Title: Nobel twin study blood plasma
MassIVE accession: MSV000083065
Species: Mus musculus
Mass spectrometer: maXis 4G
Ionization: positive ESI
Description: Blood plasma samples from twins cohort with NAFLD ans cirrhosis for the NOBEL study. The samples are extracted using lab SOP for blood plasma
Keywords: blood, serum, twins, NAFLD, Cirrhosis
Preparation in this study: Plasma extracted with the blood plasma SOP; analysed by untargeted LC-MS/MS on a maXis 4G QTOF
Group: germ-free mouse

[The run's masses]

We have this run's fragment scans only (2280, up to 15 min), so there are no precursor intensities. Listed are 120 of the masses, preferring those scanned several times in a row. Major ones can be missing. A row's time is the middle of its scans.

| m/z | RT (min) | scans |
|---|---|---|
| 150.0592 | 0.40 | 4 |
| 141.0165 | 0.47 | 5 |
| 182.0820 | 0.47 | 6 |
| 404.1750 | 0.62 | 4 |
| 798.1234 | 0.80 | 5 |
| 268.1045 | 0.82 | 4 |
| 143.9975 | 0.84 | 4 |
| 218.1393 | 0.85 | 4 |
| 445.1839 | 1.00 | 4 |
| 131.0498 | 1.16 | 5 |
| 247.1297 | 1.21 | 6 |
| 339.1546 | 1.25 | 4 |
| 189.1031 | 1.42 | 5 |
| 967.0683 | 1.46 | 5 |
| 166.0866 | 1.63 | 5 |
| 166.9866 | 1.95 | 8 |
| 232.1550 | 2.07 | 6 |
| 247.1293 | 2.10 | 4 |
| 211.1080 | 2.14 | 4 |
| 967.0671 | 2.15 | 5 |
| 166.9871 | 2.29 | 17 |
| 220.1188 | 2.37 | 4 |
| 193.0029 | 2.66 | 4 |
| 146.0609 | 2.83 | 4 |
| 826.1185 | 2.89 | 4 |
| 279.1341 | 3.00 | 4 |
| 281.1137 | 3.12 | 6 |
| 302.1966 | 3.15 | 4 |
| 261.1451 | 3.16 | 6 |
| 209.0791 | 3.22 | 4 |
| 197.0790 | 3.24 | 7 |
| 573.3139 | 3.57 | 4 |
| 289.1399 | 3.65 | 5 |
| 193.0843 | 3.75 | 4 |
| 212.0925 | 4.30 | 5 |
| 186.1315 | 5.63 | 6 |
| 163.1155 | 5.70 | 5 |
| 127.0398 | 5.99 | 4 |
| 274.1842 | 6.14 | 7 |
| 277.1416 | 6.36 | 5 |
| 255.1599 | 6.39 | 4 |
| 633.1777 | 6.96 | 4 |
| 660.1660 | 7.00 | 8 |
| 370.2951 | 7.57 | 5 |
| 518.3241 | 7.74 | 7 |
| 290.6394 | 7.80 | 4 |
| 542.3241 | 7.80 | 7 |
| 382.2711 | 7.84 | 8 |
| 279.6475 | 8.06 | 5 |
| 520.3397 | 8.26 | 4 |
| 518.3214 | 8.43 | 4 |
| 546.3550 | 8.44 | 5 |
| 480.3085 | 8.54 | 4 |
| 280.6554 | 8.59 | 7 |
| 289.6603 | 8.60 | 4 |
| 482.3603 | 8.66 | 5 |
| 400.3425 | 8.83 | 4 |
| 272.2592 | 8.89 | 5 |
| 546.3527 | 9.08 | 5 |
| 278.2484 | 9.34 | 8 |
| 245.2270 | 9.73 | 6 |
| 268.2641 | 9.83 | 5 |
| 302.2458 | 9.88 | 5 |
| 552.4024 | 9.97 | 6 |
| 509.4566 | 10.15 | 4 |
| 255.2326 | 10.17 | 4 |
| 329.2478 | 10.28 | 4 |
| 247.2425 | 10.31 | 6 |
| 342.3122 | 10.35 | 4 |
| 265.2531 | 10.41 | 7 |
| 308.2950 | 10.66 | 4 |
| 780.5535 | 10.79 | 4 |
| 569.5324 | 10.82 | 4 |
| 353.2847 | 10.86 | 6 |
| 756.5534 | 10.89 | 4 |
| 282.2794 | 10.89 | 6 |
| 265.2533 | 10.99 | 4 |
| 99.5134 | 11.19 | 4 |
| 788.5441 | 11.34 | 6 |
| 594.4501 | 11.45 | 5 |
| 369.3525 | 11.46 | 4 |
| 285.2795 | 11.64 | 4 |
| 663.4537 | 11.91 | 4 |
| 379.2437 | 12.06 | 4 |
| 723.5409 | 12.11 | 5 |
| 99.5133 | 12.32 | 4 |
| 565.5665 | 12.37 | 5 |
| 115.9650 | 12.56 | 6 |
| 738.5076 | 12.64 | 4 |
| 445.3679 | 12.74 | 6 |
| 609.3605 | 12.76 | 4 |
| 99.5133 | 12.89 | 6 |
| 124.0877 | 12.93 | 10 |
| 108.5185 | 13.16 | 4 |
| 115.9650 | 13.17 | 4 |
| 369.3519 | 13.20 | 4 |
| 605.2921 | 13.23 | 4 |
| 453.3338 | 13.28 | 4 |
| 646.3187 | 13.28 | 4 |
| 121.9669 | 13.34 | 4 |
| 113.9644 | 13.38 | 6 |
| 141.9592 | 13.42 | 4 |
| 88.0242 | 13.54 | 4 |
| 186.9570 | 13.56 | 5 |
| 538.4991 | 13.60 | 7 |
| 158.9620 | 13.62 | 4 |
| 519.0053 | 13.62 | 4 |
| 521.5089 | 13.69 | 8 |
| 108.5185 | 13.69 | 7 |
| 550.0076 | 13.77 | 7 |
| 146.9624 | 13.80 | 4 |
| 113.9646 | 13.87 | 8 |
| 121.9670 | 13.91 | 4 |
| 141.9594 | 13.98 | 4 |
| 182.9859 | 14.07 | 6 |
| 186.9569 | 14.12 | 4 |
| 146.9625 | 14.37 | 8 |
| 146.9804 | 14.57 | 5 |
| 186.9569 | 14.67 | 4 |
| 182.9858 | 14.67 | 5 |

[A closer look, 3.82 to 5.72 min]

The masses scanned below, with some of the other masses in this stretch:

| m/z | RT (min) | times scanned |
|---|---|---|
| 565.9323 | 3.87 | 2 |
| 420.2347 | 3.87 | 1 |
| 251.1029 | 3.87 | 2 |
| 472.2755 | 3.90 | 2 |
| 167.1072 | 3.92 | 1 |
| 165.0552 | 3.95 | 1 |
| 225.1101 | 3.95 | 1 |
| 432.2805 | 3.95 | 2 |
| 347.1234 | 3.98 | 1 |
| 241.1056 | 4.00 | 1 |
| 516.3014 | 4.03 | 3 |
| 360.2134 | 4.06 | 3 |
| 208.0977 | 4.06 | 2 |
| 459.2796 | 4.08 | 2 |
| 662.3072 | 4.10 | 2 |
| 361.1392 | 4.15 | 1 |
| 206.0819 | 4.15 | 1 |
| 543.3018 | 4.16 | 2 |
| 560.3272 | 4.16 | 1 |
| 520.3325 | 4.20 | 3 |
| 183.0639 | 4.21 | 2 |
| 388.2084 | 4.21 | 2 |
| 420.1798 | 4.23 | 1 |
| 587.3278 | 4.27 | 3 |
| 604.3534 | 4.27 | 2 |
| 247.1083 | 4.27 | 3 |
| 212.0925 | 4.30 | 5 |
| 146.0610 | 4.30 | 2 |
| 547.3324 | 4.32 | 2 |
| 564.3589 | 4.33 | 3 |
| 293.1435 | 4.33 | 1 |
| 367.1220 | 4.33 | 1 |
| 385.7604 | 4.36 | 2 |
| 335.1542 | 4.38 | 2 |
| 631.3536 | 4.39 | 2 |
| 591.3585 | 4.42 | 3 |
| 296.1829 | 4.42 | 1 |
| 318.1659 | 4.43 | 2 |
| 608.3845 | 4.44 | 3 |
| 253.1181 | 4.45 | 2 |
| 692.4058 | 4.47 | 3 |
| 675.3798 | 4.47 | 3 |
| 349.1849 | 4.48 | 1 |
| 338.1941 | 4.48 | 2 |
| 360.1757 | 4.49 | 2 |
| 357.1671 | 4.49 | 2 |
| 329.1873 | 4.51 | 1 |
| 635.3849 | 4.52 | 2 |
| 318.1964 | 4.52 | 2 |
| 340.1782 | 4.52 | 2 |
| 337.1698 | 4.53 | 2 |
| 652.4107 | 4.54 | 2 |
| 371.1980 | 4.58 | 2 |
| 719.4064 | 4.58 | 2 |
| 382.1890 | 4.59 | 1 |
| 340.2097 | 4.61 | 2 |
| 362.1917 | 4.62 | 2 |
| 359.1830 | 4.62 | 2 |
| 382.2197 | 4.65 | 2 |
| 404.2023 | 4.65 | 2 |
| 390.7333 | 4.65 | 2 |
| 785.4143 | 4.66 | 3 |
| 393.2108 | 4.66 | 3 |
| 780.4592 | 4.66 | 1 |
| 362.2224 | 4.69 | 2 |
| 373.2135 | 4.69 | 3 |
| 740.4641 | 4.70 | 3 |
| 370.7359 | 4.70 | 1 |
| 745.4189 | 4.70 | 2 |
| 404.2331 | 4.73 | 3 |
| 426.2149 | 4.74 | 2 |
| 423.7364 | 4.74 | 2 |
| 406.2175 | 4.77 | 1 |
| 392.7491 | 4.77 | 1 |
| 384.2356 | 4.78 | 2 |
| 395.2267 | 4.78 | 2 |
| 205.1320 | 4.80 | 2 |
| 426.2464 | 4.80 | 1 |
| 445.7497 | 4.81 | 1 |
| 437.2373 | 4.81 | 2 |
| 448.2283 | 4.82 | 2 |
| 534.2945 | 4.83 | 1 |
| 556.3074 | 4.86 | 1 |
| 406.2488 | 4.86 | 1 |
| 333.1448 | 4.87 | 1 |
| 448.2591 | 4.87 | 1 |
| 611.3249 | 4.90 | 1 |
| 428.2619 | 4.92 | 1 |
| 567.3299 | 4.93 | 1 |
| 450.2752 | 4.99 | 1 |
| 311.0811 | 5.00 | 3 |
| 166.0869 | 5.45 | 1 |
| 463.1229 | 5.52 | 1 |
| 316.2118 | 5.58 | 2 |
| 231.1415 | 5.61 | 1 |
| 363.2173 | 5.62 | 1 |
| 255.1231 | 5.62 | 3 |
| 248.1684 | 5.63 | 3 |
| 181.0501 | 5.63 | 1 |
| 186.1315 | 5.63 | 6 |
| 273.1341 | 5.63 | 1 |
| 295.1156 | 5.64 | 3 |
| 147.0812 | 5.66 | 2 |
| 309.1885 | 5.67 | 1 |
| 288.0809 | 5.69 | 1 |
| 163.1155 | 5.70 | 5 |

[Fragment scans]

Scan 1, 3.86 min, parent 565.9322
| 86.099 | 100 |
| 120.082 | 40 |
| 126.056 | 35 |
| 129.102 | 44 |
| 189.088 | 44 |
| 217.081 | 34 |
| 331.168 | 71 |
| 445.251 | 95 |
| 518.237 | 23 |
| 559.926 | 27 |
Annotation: Fragments with one fitting formula: 126.056 C6H8NO2+.

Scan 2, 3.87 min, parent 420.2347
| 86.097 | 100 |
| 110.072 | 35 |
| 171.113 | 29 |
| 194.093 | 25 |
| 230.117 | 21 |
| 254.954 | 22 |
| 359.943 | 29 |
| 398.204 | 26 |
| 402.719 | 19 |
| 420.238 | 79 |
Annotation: Fragments with one fitting formula: 110.072 C5H8N3+, 86.097 C5H12N+.

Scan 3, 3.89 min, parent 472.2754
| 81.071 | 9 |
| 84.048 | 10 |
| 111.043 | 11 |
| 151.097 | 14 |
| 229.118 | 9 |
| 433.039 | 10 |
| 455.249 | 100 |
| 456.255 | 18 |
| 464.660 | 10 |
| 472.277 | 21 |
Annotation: Tentative formulas, best first: C20H42NO11+, score 0.66. Assuming C20H42NO11+: fragment formulas: 455.249 C20H39O11+, 151.097 C6H15O4+, 81.071 C6H9+.

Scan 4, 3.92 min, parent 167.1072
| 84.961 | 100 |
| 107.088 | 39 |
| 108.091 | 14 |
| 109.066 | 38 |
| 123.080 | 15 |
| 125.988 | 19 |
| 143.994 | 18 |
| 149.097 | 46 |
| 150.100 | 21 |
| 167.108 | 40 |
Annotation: Ion formula probably C10H15O2+. Much of the strong signal is not assigned to this ion.

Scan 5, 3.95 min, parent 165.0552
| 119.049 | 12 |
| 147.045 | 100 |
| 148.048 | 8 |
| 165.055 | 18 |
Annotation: Ion formula C9H9O3+; adduct and structure open. Confidence 1.00. Likely class: Cinnamic acids and derivatives.
Peaks:
165.055 precursor
147.045 C9H7O2+
119.049 C8H7O+

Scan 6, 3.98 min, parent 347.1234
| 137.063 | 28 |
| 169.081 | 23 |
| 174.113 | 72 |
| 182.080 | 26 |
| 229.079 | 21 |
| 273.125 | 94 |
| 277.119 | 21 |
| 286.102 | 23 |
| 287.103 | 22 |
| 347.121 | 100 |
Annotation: Mass differences fit C2H4O2 to 287.103, C2H2O3 to 273.125. Fragments with one fitting formula: 174.113 C8H16NO3+.

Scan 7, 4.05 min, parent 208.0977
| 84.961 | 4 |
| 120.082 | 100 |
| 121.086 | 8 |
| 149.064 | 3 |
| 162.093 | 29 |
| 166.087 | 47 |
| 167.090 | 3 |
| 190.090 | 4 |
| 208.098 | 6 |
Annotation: N-acetylphenylalanine, C11H13NO3, [M+H]+, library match (level 2). SMILES CC(=O)NC(Cc1ccccc1)C(=O)O.
Peaks:
208.098 precursor
166.087 C9H12NO2+
120.082 C8H10N+ phenylalanine immonium

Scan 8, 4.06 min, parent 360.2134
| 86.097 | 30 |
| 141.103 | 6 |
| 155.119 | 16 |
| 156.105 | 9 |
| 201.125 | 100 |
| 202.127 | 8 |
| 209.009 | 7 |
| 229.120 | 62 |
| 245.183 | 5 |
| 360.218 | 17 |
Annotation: Likely formula C16H29N3O6 ([M+H]+, ion C16H30N3O6+). Confidence 0.94.
Peaks:
360.218 precursor
229.120 C10H17N2O4+
201.125 C9H17N2O3+
155.119 C8H15N2O+
141.103 C7H13N2O+
86.097 C5H12N+

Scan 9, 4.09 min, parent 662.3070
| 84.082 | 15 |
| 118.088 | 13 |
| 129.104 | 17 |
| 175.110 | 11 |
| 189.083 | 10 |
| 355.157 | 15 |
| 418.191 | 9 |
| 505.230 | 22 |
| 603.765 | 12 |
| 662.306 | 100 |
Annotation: Unassigned.

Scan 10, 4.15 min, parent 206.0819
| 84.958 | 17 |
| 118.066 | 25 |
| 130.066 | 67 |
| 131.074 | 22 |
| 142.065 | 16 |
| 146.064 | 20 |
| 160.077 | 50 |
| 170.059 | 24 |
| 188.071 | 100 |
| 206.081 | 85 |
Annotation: Tentative formulas, best first: C11H12NO3+, score 0.94. If right, neutral C11H11NO3, [M+H]+. Assuming C11H12NO3+: fragments: 188.071 C11H10NO2+, 160.077 C10H10NO+, 142.065 C10H8N+, 130.066 C9H8N+, 118.066 C8H8N+. Mass differences fit CH2O2 to 160.077.

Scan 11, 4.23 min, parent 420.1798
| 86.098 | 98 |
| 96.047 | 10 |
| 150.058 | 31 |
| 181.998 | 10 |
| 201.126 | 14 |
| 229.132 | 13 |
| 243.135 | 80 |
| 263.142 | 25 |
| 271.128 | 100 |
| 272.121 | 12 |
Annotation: Likely formula C17H29N3O7S ([M+H]+, ion C17H30N3O7S+). Confidence 0.78.
Structure candidates for C17H29N3O7S [M+H]+, most likely first:
CCC(C)C(NC(=O)C(CCC(=O)O)NC=O)C(=O)NC(CCSC)C(=O)O (in silico): 5%
CSCCC(NC(=O)C(CC(C)C)NC(=O)C(CCC(=O)O)NC=O)C(=O)O (in silico): 3%
CCC(C)C(NC(=O)CNC(=O)CCC(=O)O)C(=O)NC(CCSC)C(=O)O (in silico): 3%
CCC(C)C(NC(=O)C(CC(=O)O)NC(C)=O)C(=O)NC(CCSC)C(=O)O (in silico): 3%
other: 86%
Peaks:
272.121 C12H20N2O3S+•
271.128 C16H19N2S+
243.135 C11H19N2O4+
86.098 C5H12N+

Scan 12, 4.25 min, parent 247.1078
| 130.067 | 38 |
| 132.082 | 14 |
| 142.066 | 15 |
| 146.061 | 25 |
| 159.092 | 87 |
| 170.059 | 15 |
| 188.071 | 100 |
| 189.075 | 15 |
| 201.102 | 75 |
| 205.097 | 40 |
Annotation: Ion formula C13H15N2O3+; adduct and structure open. This ion alone may not settle the call. Confidence 0.98.
Peaks:
188.071 C11H10NO2+
159.092 C10H11N2+
146.061 C9H8NO+
142.066 C10H8N+
132.082 C9H10N+
130.067 C9H8N+

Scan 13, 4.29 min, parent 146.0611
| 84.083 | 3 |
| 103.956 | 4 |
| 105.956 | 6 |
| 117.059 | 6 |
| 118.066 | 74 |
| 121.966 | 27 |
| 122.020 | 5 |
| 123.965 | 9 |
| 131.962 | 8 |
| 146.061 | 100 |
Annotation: Ion formula C9H8NO+; adduct and structure open. Confidence 0.92.
Peaks:
146.061 precursor
118.066 C8H8N+

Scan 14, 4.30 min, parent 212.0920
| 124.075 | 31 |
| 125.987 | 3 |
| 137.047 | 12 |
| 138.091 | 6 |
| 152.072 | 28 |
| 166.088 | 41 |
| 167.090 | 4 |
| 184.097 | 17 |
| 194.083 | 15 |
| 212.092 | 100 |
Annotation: Ion formula probably C10H14NO4+. A better scan would help confirm this. Confidence 0.87.
Peaks:
212.092 precursor
194.083 C10H12NO3+
184.097 C9H14NO3+
166.088 C9H12NO2+
152.072 C8H10NO2+
137.047 C7H7NO2+•

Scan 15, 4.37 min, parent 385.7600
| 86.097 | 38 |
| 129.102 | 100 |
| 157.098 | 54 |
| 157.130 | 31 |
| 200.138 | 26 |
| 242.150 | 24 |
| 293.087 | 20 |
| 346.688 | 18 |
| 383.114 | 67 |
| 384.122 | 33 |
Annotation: Fragments with one fitting formula: 86.097 C5H12N+.

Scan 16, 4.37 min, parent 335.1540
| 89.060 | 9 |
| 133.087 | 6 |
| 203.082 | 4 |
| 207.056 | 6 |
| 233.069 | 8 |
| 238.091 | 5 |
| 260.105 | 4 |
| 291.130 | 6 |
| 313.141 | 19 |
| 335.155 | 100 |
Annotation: Fragments with one fitting formula: 133.087 C6H13O3+, 89.060 C4H9O2+.

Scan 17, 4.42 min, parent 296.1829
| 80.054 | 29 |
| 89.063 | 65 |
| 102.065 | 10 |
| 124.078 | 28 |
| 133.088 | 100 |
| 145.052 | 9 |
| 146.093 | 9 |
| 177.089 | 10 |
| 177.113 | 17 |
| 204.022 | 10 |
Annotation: Fragments with one fitting formula: 146.093 C5H12N3O2+.

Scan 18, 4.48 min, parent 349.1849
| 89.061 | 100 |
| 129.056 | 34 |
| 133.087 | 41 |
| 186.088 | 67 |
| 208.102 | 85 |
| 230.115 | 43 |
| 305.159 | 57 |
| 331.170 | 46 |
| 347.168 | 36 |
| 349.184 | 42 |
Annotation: Fragments with one fitting formula: 133.087 C6H13O3+.

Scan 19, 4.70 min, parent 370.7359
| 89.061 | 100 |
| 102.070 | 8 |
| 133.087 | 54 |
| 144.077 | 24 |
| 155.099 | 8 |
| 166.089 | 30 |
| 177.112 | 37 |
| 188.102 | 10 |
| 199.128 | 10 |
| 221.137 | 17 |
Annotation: Fragments with one fitting formula: 144.077 C5H10N3O2+, 133.087 C6H13O3+, 89.061 C4H9O2+.

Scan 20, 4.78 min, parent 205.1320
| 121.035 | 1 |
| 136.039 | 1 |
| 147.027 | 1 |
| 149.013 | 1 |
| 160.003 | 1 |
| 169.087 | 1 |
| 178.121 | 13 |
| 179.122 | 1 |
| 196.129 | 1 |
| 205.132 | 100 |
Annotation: Ion formula C10H18N2NaO+; adduct and structure open. Confidence 0.94.
Peaks:
205.132 precursor
178.121 C9H17NNaO+

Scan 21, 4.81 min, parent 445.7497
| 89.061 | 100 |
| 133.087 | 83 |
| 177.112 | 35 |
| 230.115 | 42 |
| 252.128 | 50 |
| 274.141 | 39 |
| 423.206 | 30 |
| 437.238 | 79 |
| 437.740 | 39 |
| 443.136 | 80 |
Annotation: Fragments with one fitting formula: 133.087 C6H13O3+.

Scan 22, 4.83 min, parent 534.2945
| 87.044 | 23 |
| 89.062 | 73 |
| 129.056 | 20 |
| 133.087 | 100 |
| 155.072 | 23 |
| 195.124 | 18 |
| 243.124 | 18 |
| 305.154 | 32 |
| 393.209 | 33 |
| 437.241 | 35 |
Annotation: Fragments with one fitting formula: 133.087 C6H13O3+, 129.056 C6H9O3+, 87.044 C4H7O2+.

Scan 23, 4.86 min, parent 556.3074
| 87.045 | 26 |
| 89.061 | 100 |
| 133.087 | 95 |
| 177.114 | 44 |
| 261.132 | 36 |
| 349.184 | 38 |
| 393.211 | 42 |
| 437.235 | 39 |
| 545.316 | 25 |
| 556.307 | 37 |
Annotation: Fragments with one fitting formula: 133.087 C6H13O3+, 89.061 C4H9O2+, 87.045 C4H7O2+.

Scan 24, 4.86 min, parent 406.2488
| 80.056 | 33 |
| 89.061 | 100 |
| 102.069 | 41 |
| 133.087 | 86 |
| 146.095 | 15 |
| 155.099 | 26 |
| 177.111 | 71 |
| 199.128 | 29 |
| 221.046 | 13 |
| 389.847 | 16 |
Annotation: Fragments with one fitting formula: 133.087 C6H13O3+, 89.061 C4H9O2+.

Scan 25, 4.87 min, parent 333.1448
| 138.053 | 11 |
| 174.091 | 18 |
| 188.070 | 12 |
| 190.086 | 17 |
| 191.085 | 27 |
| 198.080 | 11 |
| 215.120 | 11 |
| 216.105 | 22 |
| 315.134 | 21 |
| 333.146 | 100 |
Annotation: Ion formula probably C17H21N2O5+. This ion alone may not settle the call.

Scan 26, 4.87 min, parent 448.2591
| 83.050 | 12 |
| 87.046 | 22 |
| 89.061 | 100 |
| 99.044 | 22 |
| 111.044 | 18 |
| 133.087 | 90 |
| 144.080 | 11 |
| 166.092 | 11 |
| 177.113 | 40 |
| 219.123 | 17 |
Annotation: Fragments with one fitting formula: 133.087 C6H13O3+, 99.044 C5H7O2+, 89.061 C4H9O2+.

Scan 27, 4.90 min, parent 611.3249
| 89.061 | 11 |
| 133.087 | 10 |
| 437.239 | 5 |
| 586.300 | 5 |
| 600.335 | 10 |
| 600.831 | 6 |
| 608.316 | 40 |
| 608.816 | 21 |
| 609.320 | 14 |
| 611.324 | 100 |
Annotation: Fragments with one fitting formula: 133.087 C6H13O3+, 89.061 C4H9O2+.

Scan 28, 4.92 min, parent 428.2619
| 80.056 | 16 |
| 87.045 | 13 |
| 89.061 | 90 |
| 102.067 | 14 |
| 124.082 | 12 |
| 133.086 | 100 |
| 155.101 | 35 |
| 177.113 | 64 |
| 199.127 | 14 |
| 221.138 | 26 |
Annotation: Fragments with one fitting formula: 133.086 C6H13O3+, 87.045 C4H7O2+.

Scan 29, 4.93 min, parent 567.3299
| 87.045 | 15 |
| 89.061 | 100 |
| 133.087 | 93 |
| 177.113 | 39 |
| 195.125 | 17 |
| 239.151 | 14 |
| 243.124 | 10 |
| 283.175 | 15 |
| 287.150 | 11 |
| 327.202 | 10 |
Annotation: Fragments with one fitting formula: 133.087 C6H13O3+, 89.061 C4H9O2+.

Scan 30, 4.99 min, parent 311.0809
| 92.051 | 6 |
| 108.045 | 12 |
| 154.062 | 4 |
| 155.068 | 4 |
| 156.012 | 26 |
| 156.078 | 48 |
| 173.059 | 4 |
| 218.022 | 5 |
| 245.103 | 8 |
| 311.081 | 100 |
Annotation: [M+H]+ of C12H14N4O4S, probably Sulfadimethoxine, COc1cc(NS(=O)(=O)c2ccc(N)cc2)nc(OC)n1. Confidence 0.79.
Structure candidates for C12H14N4O4S [M+H]+, most likely first:
Sulfadimethoxine, COc1cc(NS(=O)(=O)c2ccc(N)cc2)nc(OC)n1: 79%
sulphamoprine, COc1cc(OC)nc(NS(=O)(=O)c2ccc(N)cc2)n1: 9%
Sulfadoxine, COc1ncnc(NS(=O)(=O)c2ccc(N)cc2)c1OC: 5%
other: 7%
Peaks:
311.081 precursor
156.078 C6H10N3O2+
156.012 C6H6NO2S+
154.062 C6H8N3O2+
108.045 C6H6NO+
92.051 C6H6N+

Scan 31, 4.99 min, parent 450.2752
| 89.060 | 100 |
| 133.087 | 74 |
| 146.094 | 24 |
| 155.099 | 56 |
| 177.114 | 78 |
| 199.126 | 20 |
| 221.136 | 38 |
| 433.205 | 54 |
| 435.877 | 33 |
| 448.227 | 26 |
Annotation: Fragments with one fitting formula: 133.087 C6H13O3+, 89.060 C4H9O2+.

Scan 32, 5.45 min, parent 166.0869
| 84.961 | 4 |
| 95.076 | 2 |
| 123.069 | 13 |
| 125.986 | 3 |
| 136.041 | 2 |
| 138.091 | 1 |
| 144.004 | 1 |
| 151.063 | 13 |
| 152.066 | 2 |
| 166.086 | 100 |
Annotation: Tentative formulas, best first: C9H12NO2+, score 0.34.

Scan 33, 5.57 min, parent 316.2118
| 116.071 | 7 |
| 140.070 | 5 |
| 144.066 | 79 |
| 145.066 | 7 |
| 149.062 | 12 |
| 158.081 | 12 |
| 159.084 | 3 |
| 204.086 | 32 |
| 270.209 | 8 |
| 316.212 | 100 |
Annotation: Likely formula C16H29NO5 ([M+H]+, ion C16H30NO5+). A better scan would help confirm this. Confidence 0.72.
Peaks:
316.212 precursor
145.066 C10H9O+
144.066 C6H10NO3+
140.070 C7H10NO2+
116.071 C5H10NO2+

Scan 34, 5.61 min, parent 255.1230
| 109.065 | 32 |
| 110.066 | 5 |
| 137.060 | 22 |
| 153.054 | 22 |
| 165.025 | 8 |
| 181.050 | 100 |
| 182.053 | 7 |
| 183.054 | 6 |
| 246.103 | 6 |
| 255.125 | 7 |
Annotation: Ion formula probably C13H19O5+. Confidence 0.80.
Peaks:
255.125 precursor
181.050 C9H9O4+
137.060 C8H9O2+
109.065 C7H9O+

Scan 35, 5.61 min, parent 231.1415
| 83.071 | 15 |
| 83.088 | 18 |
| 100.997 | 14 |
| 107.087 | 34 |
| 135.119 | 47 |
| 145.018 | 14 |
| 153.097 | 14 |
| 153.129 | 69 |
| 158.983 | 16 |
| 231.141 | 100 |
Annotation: Mass differences fit C6H6 to 153.097. Fragments with one fitting formula: 153.129 C10H17O+.

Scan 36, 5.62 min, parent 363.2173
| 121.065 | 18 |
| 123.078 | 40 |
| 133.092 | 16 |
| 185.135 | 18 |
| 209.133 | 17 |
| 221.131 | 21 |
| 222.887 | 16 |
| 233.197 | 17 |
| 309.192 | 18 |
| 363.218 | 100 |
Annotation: Ion formula probably C21H31O5+. A better scan would help confirm this. Much of the strong signal is not assigned to this ion.

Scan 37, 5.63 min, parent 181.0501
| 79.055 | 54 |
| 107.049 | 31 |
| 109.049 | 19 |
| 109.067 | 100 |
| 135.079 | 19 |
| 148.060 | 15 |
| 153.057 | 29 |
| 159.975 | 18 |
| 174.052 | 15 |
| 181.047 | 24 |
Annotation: Ion formula C9H9O4+; adduct and structure open. A better scan would help confirm this. Much of the strong signal is not assigned to this ion.

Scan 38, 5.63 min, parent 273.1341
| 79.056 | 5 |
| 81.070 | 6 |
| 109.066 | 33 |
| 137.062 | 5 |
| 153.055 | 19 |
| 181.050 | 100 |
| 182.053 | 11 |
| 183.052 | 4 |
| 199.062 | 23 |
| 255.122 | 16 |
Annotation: Ion formula probably C13H21O6+. This ion alone may not settle the call. Much of the strong signal is not assigned to this ion.

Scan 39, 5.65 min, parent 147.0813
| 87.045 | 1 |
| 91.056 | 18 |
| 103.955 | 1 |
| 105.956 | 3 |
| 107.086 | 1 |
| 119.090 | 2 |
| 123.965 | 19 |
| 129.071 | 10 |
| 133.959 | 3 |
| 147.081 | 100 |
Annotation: Likely formula C10H10O ([M+H]+, ion C10H11O+). Confidence 0.86.
Structure candidates, most likely first:
2-methylidene-4-phenyloxetane, C=C1CC(c2ccccc2)O1 as [M+H]+: 6%
4-phenylbutyric acid, O=C(O)CCCc1ccccc1 as [M+H-H2O]+: 4%
other: 90%
Peaks:
147.081 precursor
129.071 C10H9+
91.056 C7H7+

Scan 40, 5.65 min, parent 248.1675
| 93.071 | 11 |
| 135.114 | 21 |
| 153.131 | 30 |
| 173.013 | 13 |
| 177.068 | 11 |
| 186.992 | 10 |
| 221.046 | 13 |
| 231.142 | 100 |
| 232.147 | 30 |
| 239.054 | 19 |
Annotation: Ion formula probably C12H26NO2S+.

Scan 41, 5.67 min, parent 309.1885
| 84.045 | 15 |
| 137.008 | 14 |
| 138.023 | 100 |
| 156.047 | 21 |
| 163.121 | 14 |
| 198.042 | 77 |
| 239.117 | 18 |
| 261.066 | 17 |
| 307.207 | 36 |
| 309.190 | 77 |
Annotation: Fragments with one fitting formula: 84.045 C4H6NO+.

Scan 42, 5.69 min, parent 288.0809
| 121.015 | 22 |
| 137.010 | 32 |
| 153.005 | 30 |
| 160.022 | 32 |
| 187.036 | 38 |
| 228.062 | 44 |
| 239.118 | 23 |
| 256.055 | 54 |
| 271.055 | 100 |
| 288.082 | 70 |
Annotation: Tentative formulas, best first: C14H14N3O2S+, score 0.29. Mass differences fit NH3 to 271.055, C2H4O2 to 228.062.

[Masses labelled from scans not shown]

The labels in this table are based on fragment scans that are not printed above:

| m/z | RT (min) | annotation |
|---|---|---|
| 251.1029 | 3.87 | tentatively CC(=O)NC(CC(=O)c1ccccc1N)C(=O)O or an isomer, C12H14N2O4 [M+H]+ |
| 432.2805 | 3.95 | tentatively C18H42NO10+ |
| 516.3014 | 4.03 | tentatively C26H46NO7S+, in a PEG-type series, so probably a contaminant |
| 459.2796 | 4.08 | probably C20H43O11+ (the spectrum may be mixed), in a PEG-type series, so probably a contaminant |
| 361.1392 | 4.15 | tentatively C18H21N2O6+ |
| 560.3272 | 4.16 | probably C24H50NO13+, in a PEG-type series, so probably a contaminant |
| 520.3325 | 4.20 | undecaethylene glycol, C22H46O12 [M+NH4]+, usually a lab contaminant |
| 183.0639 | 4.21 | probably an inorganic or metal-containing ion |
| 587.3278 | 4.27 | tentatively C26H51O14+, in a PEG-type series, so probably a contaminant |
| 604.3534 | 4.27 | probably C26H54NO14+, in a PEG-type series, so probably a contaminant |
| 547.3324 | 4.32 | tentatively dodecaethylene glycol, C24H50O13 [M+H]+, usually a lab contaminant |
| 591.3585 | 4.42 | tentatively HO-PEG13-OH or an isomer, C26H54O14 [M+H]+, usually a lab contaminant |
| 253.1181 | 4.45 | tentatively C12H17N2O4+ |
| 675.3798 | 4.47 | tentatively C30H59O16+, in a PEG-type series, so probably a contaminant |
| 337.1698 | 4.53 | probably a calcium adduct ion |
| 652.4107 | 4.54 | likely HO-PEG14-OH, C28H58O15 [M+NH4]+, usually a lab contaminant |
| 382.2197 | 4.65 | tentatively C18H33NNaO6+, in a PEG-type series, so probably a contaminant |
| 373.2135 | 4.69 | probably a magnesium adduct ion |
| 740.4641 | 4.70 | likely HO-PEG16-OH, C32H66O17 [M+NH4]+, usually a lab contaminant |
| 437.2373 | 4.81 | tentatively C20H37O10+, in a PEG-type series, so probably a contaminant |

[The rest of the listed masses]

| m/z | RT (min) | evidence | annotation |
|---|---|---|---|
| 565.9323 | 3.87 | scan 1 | no label |
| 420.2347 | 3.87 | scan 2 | no label |
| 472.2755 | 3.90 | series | probably a PEG-type polymer or detergent, in a series with steps of C2H4O |
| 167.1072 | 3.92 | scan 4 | tentatively C10H15O2+ (the spectrum may be mixed) |
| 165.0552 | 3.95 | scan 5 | C9H9O3+ |
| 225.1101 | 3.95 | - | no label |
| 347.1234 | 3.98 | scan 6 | no label |
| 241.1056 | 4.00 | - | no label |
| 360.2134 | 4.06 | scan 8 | probably C16H29N3O6 [M+H]+ |
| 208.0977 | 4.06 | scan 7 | putatively N-acetylphenylalanine, C11H13NO3 [M+H]+ |
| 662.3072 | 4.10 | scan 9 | no label |
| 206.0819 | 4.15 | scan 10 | no label |
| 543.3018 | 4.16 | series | probably a PEG-type polymer or detergent, in a series with steps of C2H4O |
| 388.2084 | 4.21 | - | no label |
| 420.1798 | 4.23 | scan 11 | probably C17H29N3O7S [M+H]+ |
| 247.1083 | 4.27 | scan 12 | probably C13H15N2O3+ |
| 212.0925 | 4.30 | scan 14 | tentatively C10H14NO4+ |
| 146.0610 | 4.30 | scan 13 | C9H8NO+ |
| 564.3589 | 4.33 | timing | probably [M+NH4]+ of the molecule that gives 547.3324 (tentatively dodecaethylene glycol), usually a lab contaminant |
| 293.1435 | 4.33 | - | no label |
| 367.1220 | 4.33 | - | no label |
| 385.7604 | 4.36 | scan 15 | no label |
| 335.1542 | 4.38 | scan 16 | no label |
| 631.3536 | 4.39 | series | probably a PEG-type polymer or detergent, in a series with steps of C2H4O |
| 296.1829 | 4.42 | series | probably a PEG-type polymer or detergent, in a series with steps of C2H4O |
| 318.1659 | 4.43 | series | probably a PEG-type polymer or detergent, in a series with steps of C2H4O |
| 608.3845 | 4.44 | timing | probably [M+NH4]+ of the molecule that gives 591.3585 (tentatively HO-PEG13-OH or an isomer), usually a lab contaminant |
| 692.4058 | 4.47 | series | probably a PEG-type polymer or detergent, in a series with steps of C2H4O |
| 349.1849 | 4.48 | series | probably a PEG-type polymer or detergent, in a series with steps of C2H4O |
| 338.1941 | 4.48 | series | probably a PEG-type polymer or detergent, in a series with steps of C2H4O |
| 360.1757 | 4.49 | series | probably a PEG-type polymer or detergent, in a series with steps of C2H4O |
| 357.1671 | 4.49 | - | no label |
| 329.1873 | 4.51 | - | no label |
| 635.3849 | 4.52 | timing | probably [M+H]+ of the molecule that gives 652.4107 (likely HO-PEG14-OH), usually a lab contaminant |
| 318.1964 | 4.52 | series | probably a PEG-type polymer or detergent, in a series with steps of C2H4O |
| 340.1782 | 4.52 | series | probably a PEG-type polymer or detergent, in a series with steps of C2H4O |
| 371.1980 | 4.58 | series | probably a PEG-type polymer or detergent, in a series with steps of C2H4O |
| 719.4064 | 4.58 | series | probably a PEG-type polymer or detergent, in a series with steps of C2H4O |
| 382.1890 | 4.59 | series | probably a PEG-type polymer or detergent, in a series with steps of C2H4O |
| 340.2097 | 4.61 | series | probably a PEG-type polymer or detergent, in a series with steps of C2H4O |
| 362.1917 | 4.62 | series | probably a PEG-type polymer or detergent, in a series with steps of C2H4O |
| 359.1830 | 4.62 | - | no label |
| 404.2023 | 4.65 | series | probably a PEG-type polymer or detergent, in a series with steps of C2H4O |
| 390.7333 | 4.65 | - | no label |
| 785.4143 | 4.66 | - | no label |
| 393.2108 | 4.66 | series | probably a PEG-type polymer or detergent, in a series with steps of C2H4O |
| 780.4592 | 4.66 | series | probably a PEG-type polymer or detergent, in a series with steps of C2H4O |
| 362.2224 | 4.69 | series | probably a PEG-type polymer or detergent, in a series with steps of C2H4O |
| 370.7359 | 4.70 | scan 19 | no label |
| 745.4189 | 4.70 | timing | probably [M+Na]+ of the molecule that gives 740.4641 (likely HO-PEG16-OH), usually a lab contaminant |
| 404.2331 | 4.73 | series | probably a PEG-type polymer or detergent, in a series with steps of C2H4O |
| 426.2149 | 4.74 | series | probably a PEG-type polymer or detergent, in a series with steps of C2H4O |
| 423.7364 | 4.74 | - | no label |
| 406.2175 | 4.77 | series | probably a PEG-type polymer or detergent, in a series with steps of C2H4O |
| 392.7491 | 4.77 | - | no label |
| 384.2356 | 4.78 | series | probably a PEG-type polymer or detergent, in a series with steps of C2H4O |
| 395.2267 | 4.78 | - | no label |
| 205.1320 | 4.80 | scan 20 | C10H18N2NaO+ |
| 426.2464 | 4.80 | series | probably a PEG-type polymer or detergent, in a series with steps of C2H4O |
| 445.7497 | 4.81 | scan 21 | no label |
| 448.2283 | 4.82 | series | probably a PEG-type polymer or detergent, in a series with steps of C2H4O |
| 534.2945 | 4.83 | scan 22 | no label |
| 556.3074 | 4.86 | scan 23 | no label |
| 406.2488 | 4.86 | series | probably a PEG-type polymer or detergent, in a series with steps of C2H4O |
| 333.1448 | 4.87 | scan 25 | tentatively C17H21N2O5+ |
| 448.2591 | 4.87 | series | probably a PEG-type polymer or detergent, in a series with steps of C2H4O |
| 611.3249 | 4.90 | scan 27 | no label |
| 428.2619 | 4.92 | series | probably a PEG-type polymer or detergent, in a series with steps of C2H4O |
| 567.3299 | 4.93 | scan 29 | no label |
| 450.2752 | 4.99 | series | probably a PEG-type polymer or detergent, in a series with steps of C2H4O |
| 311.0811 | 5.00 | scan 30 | likely Sulfadimethoxine, C12H14N4O4S [M+H]+, often an added standard |
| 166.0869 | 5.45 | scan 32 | no label |
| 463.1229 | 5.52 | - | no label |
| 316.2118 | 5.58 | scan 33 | probably C16H29NO5 [M+H]+ |
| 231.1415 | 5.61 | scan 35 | no label |
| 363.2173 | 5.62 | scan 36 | tentatively C21H31O5+ (the spectrum may be mixed) |
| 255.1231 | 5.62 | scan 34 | tentatively C13H19O5+ |
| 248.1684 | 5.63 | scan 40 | tentatively C12H26NO2S+ |
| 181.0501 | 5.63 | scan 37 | probably C9H9O4+ (the spectrum may be mixed) |
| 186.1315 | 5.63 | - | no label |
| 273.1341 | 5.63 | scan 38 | tentatively C13H21O6+ (the spectrum may be mixed) |
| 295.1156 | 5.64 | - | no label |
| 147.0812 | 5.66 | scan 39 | probably C10H10O [M+H]+ |
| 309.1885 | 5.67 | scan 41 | no label |
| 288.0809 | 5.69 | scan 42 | no label |
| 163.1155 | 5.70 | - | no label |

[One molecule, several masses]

- At 4.32 min, 2 masses probably come from one molecule, tentatively dodecaethylene glycol (C24H50O13), usually a lab contaminant: 547.3324 [M+H]+ and 564.3589 [M+NH4]+.
- At 4.42 min, 2 masses probably come from one molecule, tentatively HO-PEG13-OH or an isomer (C26H54O14), usually a lab contaminant: 591.3585 [M+H]+ and 608.3845 [M+NH4]+.
- At 4.54 min, 2 masses probably come from one molecule, likely HO-PEG14-OH (C28H58O15), usually a lab contaminant: 652.4107 [M+NH4]+ and 635.3849 [M+H]+.
- At 4.70 min, 2 masses probably come from one molecule, likely HO-PEG16-OH (C32H66O17), usually a lab contaminant: 740.4641 [M+NH4]+ and 745.4189 [M+Na]+.